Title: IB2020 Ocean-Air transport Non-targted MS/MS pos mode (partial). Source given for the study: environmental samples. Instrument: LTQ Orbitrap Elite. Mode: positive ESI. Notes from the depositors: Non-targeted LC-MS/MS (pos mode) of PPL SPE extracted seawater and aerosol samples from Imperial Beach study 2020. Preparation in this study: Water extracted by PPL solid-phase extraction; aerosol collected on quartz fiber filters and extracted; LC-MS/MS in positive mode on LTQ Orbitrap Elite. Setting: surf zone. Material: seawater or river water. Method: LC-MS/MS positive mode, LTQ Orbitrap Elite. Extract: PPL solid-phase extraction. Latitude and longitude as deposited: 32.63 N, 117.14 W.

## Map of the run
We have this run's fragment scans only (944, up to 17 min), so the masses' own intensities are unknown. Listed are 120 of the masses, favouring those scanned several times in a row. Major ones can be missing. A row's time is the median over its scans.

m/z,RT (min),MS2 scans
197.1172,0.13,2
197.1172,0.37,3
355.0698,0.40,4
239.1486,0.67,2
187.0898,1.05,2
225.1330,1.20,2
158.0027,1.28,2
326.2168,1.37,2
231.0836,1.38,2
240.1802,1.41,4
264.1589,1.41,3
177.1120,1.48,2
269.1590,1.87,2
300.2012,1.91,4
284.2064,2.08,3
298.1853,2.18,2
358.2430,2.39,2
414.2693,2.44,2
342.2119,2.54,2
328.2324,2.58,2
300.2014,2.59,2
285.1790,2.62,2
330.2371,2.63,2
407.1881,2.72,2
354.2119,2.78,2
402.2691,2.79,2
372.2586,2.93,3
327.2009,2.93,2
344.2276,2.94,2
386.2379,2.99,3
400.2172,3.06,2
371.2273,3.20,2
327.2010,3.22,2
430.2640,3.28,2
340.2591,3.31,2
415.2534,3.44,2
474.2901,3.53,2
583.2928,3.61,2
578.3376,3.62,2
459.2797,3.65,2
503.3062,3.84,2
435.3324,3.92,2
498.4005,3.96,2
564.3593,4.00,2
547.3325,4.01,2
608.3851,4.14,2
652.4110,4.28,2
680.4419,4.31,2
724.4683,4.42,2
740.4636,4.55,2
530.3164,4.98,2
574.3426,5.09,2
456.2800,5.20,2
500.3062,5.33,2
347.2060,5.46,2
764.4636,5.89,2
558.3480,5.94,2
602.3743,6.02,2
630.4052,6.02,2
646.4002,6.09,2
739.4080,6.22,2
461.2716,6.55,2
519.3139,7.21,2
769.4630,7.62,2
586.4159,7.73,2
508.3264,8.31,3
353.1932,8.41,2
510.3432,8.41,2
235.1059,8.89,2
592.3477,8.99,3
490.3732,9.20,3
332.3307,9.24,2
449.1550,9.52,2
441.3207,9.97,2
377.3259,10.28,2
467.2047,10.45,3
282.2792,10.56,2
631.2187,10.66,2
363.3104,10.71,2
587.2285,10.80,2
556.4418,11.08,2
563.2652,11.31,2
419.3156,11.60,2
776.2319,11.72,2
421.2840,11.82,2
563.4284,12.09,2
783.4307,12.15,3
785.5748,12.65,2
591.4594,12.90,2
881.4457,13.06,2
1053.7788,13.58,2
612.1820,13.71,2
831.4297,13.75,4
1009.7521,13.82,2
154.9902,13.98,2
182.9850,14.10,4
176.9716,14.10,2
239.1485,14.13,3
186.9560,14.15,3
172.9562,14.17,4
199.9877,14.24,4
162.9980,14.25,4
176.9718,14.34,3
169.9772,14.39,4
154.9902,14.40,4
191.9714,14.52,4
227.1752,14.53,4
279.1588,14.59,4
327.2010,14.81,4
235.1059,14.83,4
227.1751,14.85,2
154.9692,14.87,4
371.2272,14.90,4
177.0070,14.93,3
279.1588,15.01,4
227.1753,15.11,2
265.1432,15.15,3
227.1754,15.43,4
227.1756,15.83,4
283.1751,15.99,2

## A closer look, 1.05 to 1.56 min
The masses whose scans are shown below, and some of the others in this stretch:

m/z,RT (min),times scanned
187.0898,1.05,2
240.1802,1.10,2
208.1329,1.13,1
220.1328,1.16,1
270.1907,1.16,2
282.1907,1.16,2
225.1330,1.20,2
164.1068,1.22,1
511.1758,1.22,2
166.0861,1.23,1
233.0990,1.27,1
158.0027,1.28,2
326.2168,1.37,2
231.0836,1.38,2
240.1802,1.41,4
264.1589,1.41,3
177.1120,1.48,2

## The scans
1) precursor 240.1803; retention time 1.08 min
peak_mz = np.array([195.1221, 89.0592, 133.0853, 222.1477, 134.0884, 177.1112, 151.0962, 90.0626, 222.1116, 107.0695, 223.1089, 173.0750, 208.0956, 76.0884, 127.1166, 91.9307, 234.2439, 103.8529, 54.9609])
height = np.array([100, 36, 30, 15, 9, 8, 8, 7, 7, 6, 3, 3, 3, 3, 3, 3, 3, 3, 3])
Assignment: [M+NH4]+ of C10H22O5, probably 3,6,9,12-Tetraoxatetradecan-1-ol, CCOCCOCCOCCOCCO. (p = 0.71).
Annotated peaks:
- 89.0592 C4H9O2+
- 107.0695 C4H11O3+ (*OCCOCCO)
- 151.0962 C6H15O4+ (*OCCOCCOCCO)
- 177.1112 C8H17O4+
- 195.1221 C8H19O5+ (loss of C2H7N)
Candidates for C10H22O5 [M+NH4]+, with the chance of each:
- 3,6,9,12-Tetraoxatetradecan-1-ol, CCOCCOCCOCCOCCO 71%
- something else 29%

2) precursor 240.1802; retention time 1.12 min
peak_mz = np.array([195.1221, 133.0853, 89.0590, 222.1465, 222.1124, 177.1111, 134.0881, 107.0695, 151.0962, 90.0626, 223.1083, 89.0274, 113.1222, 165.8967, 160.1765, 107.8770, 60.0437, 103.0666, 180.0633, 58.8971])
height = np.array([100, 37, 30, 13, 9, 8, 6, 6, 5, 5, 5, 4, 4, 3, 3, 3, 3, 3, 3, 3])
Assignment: [M+NH4]+ of C10H22O5, probably 3,6,9,12-Tetraoxatetradecan-1-ol, CCOCCOCCOCCOCCO. (p = 0.71).
Annotated peaks:
- 89.0590 C4H9O2+
- 107.0695 C4H11O3+ (*OCCOCCO)
- 151.0962 C6H15O4+ (*OCCOCCOCCO)
- 177.1111 C8H17O4+
- 195.1221 C8H19O5+ (loss of C2H7N)
Candidates for C10H22O5 [M+NH4]+, with the chance of each:
- 3,6,9,12-Tetraoxatetradecan-1-ol, CCOCCOCCOCCOCCO 71%
- something else 29%

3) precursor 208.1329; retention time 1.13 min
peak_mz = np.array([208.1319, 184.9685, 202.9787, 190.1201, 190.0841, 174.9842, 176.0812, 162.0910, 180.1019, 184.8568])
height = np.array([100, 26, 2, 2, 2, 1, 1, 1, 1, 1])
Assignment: Ion formula probably C12H18NO2+. This ion alone may not settle the call.

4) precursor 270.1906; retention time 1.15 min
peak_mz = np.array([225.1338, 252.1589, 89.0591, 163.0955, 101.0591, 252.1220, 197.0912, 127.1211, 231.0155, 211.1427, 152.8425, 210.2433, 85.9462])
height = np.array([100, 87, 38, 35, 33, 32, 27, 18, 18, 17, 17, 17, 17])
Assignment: No annotation.

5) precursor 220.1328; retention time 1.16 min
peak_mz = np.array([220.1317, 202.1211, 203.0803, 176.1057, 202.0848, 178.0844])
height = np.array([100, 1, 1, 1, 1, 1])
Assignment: Likely formula C13H17NO2 ([M+H]+, ion C13H18NO2+).

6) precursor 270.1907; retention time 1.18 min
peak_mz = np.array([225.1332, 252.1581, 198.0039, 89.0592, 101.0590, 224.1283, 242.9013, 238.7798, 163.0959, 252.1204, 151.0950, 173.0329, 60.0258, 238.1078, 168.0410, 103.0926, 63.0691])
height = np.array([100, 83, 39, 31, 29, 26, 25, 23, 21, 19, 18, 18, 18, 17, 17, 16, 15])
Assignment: No confident match or formula.

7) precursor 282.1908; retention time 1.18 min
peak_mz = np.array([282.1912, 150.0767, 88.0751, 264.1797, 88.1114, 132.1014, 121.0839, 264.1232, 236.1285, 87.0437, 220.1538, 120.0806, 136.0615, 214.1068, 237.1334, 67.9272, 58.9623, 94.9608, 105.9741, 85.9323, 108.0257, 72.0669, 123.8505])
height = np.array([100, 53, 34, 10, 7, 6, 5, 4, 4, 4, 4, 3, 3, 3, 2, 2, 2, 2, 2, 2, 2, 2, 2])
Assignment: Likely formula C12H27NO6 ([M+H]+, ion C12H28NO6+). This scan alone may not settle the call. (p = 0.91).
Annotated peaks:
- 87.0437 C4H7O2+
- 88.0751 C4H10NO+ (loss of C8H18O5)
- 88.1114 C5H14N+ (loss of C7H14O6)
- 120.0806 C8H10N+
- 132.1014 C6H14NO2+ (loss of C6H14O4)
- 220.1538 C10H22NO4+ (loss of C2H6O2)
- 264.1797 C12H26NO5+ (loss of H2O)
- 282.1912 precursor

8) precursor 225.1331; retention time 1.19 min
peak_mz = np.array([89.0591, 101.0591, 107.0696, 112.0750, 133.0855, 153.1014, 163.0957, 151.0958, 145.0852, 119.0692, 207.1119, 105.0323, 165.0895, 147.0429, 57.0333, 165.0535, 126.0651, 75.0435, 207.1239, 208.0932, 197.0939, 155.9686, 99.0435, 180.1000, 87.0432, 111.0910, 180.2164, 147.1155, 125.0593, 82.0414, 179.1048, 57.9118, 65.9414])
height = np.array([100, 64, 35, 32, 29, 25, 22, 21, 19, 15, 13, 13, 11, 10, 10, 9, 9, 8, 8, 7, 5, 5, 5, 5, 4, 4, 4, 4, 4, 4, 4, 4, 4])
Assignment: By mass alone: 163.0957 C7H15O4+, 153.1014 C8H13N2O+, 151.0958 C6H15O4+, 133.0855 C6H13O3+, 126.0651 C5H8N3O+, 119.0692 C5H11O3+, 112.0750 C6H10NO+, 107.0696 C4H11O3+, 89.0591 C4H9O2+, 75.0435 C3H7O2+. Possible markers: 133.0855 (polyethylene glycol unit), 89.0591 (polyethylene glycol unit).

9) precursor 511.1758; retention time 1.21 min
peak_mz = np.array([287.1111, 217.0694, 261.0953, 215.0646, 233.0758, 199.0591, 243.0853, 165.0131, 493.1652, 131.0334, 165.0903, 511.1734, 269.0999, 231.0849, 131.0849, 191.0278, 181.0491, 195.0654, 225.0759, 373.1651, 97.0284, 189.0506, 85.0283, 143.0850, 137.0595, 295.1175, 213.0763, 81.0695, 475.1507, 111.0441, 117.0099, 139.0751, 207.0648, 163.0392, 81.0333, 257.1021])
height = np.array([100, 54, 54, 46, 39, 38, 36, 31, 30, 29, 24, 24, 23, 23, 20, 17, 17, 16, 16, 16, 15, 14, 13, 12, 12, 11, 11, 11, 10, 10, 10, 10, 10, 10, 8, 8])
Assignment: By mass alone: 143.0850 C11H11+, 139.0751 C8H11O2+, 137.0595 C8H9O2+, 131.0849 C10H11+, 131.0334 C5H7O4+, 111.0441 C6H7O2+, 97.0284 C5H5O2+, 85.0283 C4H5O2+, 81.0695 C6H9+, 81.0333 C5H5O+.

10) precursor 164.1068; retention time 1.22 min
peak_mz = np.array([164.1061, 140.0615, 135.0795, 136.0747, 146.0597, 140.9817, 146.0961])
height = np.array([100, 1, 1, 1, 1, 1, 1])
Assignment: Likely formula C10H13NO ([M+H]+, ion C10H14NO+).

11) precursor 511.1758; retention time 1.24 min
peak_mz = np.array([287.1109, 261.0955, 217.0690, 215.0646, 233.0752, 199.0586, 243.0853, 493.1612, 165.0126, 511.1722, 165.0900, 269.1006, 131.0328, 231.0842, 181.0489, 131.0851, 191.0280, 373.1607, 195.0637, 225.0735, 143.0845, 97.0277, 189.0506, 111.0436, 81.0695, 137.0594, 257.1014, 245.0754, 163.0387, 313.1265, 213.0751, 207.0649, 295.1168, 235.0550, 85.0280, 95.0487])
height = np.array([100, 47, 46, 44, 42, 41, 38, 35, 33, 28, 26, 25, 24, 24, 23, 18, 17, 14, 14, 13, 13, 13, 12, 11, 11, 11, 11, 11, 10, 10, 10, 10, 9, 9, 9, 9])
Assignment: By mass alone: 143.0845 C11H11+, 137.0594 C8H9O2+, 131.0851 C10H11+, 111.0436 C6H7O2+, 97.0277 C5H5O2+, 95.0487 C6H7O+, 85.0280 C4H5O2+, 81.0695 C6H9+.

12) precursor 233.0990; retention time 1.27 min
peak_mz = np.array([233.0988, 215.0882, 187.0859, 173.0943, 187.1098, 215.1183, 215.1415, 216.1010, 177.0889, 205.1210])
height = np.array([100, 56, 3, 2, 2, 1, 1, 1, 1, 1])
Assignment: Losses from the precursor: H2O to 215.0882. Formula candidates: C14H17OS+, score 0.70.

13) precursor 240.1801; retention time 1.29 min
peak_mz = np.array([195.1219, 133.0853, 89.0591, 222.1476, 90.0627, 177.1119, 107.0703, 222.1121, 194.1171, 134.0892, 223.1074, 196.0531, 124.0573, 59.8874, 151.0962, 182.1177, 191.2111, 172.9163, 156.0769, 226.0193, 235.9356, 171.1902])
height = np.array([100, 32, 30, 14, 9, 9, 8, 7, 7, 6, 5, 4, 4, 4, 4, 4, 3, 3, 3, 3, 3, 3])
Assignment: Likely formula C10H22O5 ([M+NH4]+, ion C10H26NO5+). This scan alone may not settle the call. (p = 0.78).
Annotated peaks:
- 89.0591 C4H9O2+
- 107.0703 C4H11O3+ (loss of C6H15NO2)
- 177.1119 C8H17O4+
- 195.1219 C8H19O5+ (loss of C2H7N)
Candidates for C10H22O5 [M+NH4]+, with the chance of each:
- 3,6,9,12-Tetraoxatetradecan-1-ol, CCOCCOCCOCCOCCO 35%
- something else 65%

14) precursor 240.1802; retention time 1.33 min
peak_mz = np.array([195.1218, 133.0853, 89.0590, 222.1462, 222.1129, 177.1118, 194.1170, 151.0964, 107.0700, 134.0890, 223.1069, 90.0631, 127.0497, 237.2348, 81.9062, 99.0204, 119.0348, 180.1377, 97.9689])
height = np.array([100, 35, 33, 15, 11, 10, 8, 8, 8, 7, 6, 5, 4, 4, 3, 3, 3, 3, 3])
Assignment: Likely formula C10H22O5 ([M+NH4]+, ion C10H26NO5+). (p = 0.91).
Annotated peaks:
- 89.0590 C4H9O2+
- 107.0700 C4H11O3+ (loss of C6H15NO2)
- 151.0964 C6H15O4+ (loss of C4H11NO)
- 177.1118 C8H17O4+
- 195.1218 C8H19O5+ (loss of C2H7N)
Candidates for C10H22O5 [M+NH4]+, with the chance of each:
- 3,6,9,12-Tetraoxatetradecan-1-ol, CCOCCOCCOCCOCCO 43%
- something else 57%

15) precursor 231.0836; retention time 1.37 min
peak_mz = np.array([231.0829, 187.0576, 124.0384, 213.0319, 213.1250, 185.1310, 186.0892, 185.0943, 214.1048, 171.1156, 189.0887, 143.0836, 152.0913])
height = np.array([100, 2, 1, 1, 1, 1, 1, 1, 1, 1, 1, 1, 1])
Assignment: Ion formula probably C8H16NaO6+. This scan alone may not settle the call.

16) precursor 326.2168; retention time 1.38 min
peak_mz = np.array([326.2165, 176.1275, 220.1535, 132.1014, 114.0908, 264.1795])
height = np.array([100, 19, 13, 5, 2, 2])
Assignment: Likely formula C14H31NO7 ([M+H]+, ion C14H32NO7+). (p = 0.96).
Annotated peaks:
- 114.0908 C6H12NO+
- 132.1014 C6H14NO2+ (loss of C8H18O5)
- 176.1275 C8H18NO3+ (loss of C6H14O4)
- 220.1535 C10H22NO4+ (loss of C4H10O3)
- 264.1795 C12H26NO5+ (loss of C2H6O2)
- 326.2165 precursor
Candidates for C14H31NO7 [M+H]+, with the chance of each:
- OCCOCCOCCNCCOCCOCCOCCO 41%
- OCCOCCOCCN(CCOCCO)CCOCCO 21%
- 2-[bis[2-[2-(2-hydroxyethoxy)ethoxy]ethyl]amino]ethanol, OCCOCCOCCN(CCO)CCOCCOCCO 12%
- OCCOCCNCCOCCOCCOCCOCCO 4%
- OCCOCCOCCOCCN(CCO)CCOCCO 4%
- something else 18%

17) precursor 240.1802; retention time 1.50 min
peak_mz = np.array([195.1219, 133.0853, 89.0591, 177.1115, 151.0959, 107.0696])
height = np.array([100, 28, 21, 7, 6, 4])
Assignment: [M+NH4]+ of C10H22O5, probably 3,6,9,12-Tetraoxatetradecan-1-ol, CCOCCOCCOCCOCCO. (p = 0.73).
Annotated peaks:
- 89.0591 C4H9O2+
- 107.0696 C4H11O3+ (*OCCOCCO)
- 151.0959 C6H15O4+ (*OCCOCCOCCO)
- 177.1115 C8H17O4+
- 195.1219 C8H19O5+ (loss of C2H7N)
Candidates for C10H22O5 [M+NH4]+, with the chance of each:
- 3,6,9,12-Tetraoxatetradecan-1-ol, CCOCCOCCOCCOCCO 73%
- something else 27%

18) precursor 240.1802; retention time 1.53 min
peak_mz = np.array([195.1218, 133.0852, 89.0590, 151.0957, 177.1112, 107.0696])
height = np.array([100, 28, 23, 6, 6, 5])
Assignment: [M+NH4]+ of C10H22O5, probably 3,6,9,12-Tetraoxatetradecan-1-ol, CCOCCOCCOCCOCCO. (p = 0.73).
Annotated peaks:
- 89.0590 C4H9O2+
- 107.0696 C4H11O3+ (*OCCOCCO)
- 151.0957 C6H15O4+ (*OCCOCCOCCO)
- 177.1112 C8H17O4+
- 195.1218 C8H19O5+ (loss of C2H7N)
Candidates for C10H22O5 [M+NH4]+, with the chance of each:
- 3,6,9,12-Tetraoxatetradecan-1-ol, CCOCCOCCOCCOCCO 73%
- something else 27%

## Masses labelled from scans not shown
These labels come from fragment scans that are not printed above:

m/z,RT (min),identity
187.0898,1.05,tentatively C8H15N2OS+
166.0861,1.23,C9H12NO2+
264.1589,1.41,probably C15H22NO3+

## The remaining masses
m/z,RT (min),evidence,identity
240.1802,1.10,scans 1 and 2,"likely 3,6,9,12-Tetraoxatetradecan-1-ol, C10H22O5 [M+NH4]+, usually a lab contaminant"
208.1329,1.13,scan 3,tentatively C12H18NO2+
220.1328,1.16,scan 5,probably C13H17NO2 [M+H]+
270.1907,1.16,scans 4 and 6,no label
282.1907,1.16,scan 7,probably C12H27NO6 [M+H]+
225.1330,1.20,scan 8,no label
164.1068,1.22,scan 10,probably C10H13NO [M+H]+
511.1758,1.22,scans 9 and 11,no label
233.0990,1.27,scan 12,no label
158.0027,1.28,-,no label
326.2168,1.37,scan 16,probably C14H31NO7 [M+H]+
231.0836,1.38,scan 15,tentatively C8H16NaO6+
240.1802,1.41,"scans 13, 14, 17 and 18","likely 3,6,9,12-Tetraoxatetradecan-1-ol, C10H22O5 [M+NH4]+, usually a lab contaminant"
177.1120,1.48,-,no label